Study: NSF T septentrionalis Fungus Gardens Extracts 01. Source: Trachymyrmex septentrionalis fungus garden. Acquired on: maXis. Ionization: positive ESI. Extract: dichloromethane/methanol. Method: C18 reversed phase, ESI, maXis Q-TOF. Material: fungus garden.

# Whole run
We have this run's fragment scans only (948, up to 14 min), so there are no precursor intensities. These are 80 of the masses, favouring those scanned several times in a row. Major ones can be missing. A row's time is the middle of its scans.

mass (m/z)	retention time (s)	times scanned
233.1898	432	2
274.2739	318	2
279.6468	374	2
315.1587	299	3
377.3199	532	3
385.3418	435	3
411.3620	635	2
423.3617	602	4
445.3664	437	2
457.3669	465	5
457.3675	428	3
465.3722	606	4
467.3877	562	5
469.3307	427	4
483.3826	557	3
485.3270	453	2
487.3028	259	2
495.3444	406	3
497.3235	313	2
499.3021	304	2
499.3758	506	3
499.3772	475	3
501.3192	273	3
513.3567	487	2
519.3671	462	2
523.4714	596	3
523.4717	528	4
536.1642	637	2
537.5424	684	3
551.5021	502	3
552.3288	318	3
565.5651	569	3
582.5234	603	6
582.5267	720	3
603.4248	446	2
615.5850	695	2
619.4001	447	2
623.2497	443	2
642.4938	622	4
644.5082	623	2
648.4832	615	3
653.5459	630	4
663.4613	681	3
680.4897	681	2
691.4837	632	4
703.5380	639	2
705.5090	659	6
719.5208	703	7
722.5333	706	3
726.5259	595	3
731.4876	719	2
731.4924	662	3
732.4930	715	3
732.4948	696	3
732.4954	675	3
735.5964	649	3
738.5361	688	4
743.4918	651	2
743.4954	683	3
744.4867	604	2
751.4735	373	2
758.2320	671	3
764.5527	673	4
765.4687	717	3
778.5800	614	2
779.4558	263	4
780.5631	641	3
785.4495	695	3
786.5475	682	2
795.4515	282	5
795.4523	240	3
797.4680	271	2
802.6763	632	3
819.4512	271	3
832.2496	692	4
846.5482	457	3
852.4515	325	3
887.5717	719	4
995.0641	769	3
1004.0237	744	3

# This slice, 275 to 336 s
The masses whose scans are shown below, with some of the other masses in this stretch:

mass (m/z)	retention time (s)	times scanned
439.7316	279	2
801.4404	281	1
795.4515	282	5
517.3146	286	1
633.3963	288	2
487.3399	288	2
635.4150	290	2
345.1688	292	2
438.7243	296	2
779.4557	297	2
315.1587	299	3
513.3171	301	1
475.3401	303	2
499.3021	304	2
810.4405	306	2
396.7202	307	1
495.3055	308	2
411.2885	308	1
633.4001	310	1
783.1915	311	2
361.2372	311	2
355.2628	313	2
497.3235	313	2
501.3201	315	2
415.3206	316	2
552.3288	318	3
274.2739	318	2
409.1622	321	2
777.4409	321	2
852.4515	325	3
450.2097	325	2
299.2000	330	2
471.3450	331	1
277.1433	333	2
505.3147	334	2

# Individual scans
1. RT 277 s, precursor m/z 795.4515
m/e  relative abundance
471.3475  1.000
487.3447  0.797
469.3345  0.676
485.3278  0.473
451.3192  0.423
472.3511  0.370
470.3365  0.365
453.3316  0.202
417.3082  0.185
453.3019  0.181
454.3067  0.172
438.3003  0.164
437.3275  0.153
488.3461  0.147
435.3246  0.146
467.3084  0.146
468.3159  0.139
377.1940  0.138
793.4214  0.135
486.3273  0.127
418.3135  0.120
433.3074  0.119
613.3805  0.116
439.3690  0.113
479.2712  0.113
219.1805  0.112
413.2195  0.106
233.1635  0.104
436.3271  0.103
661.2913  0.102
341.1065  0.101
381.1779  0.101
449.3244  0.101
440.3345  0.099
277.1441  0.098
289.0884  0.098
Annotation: Composition C42H67O14+; not identified further.
Fragment ions:
- 277.1441: C16H21O4+
- 341.1065: C12H21O11+
- 377.1940: C21H29O6+
- 435.3246: C30H43O2+
- 437.3275: C26H45O5+
- 449.3244: C27H45O5+
- 451.3192: C30H43O3+
- 454.3067: C29H42O4+•
- 469.3345: C23H49O9+
- 470.3365: C30H46O4+•
- 471.3475: C30H47O4+
- 485.3278: C30H45O5+
- 613.3805: C29H57O13+ loss of C13H10O

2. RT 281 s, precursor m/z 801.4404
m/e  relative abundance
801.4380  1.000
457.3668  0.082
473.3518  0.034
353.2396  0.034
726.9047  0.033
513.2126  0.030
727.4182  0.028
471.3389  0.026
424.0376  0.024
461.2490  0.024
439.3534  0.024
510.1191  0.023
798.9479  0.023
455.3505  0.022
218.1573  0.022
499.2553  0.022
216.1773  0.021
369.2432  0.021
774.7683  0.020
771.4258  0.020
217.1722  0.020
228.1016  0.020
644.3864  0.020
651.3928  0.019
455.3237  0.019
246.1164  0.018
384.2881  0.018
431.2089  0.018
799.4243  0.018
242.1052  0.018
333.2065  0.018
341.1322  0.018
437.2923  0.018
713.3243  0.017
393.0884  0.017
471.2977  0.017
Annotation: Composition C42H66NaO13+; not identified further. This ion alone may not settle the call.

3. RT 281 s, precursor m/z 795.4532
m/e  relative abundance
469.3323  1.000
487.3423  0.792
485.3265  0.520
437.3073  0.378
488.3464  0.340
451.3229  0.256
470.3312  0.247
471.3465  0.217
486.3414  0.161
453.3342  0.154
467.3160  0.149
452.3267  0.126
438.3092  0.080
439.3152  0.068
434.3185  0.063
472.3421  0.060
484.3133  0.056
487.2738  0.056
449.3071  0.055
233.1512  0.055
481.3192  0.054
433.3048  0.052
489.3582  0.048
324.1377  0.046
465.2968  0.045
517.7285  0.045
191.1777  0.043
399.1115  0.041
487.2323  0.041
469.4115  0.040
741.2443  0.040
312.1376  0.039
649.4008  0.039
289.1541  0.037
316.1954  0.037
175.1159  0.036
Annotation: Best ion formula, uncertain: C42H67O14+.
Fragment ions:
- 399.1115: C14H23O13+
- 453.3342: C30H45O3+
- 467.3160: C30H43O4+
- 469.3323: C30H45O4+
- 471.3465: C30H47O4+
- 485.3265: C30H45O5+
- 487.2323: C27H35O8+
- 487.2738: C21H43O12+
- 487.3423: C30H47O5+
- 489.3582: C30H49O5+

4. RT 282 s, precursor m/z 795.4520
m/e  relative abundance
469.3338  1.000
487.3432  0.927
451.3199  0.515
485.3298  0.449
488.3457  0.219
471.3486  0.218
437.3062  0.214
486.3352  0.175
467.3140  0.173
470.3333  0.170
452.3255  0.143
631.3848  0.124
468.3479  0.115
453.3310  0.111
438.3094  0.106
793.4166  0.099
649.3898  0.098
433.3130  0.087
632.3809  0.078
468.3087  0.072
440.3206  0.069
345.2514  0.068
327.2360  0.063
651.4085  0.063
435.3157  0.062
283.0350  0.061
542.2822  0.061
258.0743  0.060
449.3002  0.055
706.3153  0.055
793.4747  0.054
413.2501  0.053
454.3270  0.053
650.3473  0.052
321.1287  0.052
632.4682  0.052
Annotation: C42H67O14+; most likely C42H66O14 as [M+H]+. No structure assigned. This scan alone may not settle the call.
Fragment ions:
- 437.3062: C29H41O3+
- 451.3199: C30H43O3+
- 467.3140: C30H43O4+
- 471.3486: C30H47O4+
- 485.3298: C23H49O10+
- 487.3432: C30H47O5+
- 631.3848: C36H55O9+ loss of C6H12O5
- 651.4085: C36H59O10+ loss of C6H8O4

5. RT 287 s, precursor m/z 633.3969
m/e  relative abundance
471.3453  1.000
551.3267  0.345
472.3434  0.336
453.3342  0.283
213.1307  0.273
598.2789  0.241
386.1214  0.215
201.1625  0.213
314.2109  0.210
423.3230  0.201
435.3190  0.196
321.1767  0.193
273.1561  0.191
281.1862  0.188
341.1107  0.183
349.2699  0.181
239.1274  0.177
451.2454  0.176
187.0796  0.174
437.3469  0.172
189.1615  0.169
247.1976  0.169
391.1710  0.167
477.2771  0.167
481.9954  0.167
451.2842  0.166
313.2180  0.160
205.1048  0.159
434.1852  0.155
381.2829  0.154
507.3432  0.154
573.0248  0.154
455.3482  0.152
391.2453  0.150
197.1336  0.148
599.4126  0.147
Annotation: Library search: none. No confident formula. Mass differences fit C6H10O5 to 471.3453, C6H12O6 to 453.3342.

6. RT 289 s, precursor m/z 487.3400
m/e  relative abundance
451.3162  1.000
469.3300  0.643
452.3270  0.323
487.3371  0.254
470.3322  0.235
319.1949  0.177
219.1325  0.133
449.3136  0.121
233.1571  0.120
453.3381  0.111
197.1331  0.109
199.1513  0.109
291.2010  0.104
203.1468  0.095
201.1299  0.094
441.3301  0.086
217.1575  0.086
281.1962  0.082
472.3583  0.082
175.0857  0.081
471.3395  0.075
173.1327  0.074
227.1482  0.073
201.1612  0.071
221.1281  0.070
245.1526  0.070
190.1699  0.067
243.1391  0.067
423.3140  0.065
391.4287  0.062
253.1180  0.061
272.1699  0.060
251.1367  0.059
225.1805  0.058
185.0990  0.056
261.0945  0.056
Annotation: C30H47O5+; most likely C30H46O5 as [M+H]+. No structure assigned.

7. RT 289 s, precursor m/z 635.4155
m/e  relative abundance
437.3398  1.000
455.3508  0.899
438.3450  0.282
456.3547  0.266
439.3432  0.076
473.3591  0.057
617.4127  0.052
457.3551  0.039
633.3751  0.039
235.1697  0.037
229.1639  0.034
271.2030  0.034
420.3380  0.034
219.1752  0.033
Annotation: Composition C36H59O9+; not identified further.
Fragment ions:
- 437.3398: C30H45O2+ loss of C6H14O7
- 455.3508: C30H47O3+ loss of C6H12O6

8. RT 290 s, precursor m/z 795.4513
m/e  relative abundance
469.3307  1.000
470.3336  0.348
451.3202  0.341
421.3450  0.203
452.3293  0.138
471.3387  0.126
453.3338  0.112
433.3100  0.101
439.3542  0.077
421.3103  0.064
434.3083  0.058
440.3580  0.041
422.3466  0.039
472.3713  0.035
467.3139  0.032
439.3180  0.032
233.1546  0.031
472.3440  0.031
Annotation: C42H67O14+; most likely C42H66O14 as [M+H]+. No structure assigned.
Fragment ions:
- 421.3103: C29H41O2+
- 421.3450: C30H45O+
- 433.3100: C30H41O2+
- 451.3202: C30H43O3+
- 452.3293: C30H44O3+•
- 453.3338: C30H45O3+
- 469.3307: C30H45O4+

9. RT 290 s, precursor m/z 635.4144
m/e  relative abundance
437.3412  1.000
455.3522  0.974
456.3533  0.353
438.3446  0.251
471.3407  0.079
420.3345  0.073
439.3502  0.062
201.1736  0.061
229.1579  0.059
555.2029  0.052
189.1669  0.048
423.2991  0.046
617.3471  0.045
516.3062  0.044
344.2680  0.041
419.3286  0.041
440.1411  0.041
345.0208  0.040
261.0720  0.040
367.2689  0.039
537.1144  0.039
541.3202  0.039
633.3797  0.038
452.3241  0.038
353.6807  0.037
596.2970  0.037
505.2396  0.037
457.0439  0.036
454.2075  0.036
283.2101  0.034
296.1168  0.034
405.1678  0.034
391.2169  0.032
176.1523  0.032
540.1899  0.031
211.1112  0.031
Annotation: Composition C36H59O9+; not identified further.
Fragment ions:
- 229.1579: C16H21O+
- 437.3412: C30H45O2+ loss of C6H14O7
- 455.3522: C30H47O3+ loss of C6H12O6

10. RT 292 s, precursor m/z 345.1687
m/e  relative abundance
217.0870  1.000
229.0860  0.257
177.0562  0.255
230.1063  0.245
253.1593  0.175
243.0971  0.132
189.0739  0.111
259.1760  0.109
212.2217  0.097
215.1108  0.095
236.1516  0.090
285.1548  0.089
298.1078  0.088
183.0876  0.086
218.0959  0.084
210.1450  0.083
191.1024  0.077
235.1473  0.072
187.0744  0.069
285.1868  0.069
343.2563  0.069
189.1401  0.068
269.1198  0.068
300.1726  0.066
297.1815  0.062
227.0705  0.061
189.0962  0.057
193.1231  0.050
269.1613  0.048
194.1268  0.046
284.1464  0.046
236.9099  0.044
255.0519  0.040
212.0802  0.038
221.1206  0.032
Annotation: Best ion formula, uncertain: C20H25O5+.

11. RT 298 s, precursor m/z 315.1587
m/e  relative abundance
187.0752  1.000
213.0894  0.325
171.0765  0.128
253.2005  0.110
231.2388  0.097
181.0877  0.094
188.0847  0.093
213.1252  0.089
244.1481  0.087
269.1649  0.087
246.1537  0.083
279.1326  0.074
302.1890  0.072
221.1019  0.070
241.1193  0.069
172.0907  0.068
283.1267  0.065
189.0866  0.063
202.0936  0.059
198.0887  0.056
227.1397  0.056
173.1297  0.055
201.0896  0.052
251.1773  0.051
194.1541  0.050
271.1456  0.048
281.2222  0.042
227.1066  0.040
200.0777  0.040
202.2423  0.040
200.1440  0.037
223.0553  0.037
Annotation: Best ion formula, uncertain: C19H23O4+.
Fragment ions:
- 187.0752: C12H11O2+ loss of C7H12O2
- 227.1066: C15H15O2+ loss of C4H8O2

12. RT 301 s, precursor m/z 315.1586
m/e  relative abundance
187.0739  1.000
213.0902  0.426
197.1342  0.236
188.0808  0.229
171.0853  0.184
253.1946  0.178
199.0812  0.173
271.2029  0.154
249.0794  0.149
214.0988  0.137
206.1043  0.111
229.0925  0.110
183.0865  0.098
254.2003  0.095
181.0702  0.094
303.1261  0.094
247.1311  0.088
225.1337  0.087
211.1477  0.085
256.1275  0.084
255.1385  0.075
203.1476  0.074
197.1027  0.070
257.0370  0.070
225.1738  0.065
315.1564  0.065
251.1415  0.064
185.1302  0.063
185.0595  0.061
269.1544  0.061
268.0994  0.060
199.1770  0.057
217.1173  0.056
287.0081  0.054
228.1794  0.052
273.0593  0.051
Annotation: Best ion formula, uncertain: C19H23O4+.

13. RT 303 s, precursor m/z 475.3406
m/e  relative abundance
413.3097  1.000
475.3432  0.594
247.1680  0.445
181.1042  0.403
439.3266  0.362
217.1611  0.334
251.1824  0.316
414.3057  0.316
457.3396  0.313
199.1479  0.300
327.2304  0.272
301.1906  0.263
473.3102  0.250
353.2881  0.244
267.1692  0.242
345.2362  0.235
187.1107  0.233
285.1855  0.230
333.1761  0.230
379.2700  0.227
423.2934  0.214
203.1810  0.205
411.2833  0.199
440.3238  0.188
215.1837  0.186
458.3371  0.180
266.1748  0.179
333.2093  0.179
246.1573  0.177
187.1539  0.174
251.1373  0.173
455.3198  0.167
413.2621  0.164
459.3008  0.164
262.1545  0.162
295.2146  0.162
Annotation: Best ion formula, uncertain: C29H47O5+. Much of the strong signal is not assigned to this ion.

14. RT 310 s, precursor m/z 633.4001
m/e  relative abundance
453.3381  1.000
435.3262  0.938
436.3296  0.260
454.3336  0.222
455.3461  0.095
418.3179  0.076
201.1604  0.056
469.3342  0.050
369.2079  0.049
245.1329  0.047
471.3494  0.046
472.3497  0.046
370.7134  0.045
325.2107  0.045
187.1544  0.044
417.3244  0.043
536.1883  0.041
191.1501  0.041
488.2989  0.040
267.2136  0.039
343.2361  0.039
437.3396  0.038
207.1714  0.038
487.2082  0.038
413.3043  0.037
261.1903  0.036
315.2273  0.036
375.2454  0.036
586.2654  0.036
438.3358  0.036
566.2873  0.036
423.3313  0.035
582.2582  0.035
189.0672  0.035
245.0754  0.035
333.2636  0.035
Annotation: C36H57O9+; most likely C36H56O9 as [M+H]+. No structure assigned. This scan alone may not settle the call.
Fragment ions:
- 245.1329: C19H17+
- 435.3262: C30H43O2+ loss of C6H14O7
- 453.3381: C30H45O3+ loss of C6H12O6
Structure candidates for C36H56O9 [M+H]+, most likely first:
- CC1(C(=O)OC2OC(CO)C(O)C(O)C2O)CCC2(C)CCC3(C)C(=CC(=O)C4C5(C)CCC(O)C(C)(C)C5CCC43C)C2C1 (15%)
- not listed (85%)

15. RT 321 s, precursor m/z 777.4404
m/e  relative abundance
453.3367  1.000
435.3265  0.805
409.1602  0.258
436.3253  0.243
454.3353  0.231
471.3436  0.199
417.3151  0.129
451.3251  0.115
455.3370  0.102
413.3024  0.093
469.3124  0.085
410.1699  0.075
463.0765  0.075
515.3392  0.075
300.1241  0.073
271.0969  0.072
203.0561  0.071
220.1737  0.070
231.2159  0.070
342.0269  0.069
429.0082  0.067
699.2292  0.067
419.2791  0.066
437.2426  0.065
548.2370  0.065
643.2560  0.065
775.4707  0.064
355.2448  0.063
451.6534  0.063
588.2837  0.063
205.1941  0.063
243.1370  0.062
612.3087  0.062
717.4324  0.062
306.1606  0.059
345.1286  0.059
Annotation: Composition C42H65O13+; not identified further.
Fragment ions:
- 205.1941: C15H25+
- 243.1370: C16H19O2+
- 271.0969: C16H15O4+
- 345.1286: C26H17O+
- 409.1602: C31H21O+
- 417.3151: C30H41O+
- 419.2791: C25H39O5+
- 435.3265: C30H43O2+
- 451.3251: C23H47O8+
- 453.3367: C30H45O3+

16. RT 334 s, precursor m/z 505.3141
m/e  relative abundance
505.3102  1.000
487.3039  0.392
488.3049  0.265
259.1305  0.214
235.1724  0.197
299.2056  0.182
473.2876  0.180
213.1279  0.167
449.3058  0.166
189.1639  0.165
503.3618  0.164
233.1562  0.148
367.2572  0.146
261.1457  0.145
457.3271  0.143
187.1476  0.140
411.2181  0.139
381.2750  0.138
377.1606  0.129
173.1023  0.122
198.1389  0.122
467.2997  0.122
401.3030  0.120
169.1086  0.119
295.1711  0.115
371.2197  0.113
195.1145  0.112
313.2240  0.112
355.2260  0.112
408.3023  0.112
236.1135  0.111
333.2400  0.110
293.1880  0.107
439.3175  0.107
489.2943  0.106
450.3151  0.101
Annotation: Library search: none. No confident formula. Mass differences fit H2O to 487.3039, CH4O to 473.2876.

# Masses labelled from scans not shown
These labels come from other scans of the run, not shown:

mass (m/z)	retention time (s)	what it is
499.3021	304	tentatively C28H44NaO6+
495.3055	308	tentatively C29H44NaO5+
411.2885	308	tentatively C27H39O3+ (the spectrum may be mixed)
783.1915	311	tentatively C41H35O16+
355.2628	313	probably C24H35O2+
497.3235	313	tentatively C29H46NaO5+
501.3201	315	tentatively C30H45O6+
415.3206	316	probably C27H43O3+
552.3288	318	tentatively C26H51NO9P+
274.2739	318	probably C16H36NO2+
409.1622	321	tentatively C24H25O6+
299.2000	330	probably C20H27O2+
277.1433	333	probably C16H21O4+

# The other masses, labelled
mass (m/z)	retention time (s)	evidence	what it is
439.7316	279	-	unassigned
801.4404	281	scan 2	probably C42H66NaO13+
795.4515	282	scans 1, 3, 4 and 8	probably C42H66O14 [M+H]+
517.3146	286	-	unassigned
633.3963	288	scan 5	unassigned
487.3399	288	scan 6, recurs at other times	probably C30H46O5 [M+H]+ (perhaps background, or a peak's tail)
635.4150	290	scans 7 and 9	C36H59O9+
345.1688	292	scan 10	tentatively C20H25O5+
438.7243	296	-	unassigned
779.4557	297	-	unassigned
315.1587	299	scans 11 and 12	tentatively C19H23O4+
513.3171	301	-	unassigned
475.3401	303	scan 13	tentatively C29H47O5+ (the spectrum may be mixed)
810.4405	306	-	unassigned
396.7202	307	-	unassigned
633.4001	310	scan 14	probably C36H56O9 [M+H]+
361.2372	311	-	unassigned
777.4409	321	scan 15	C42H65O13+
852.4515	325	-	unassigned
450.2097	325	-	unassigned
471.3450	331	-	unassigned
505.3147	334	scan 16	unassigned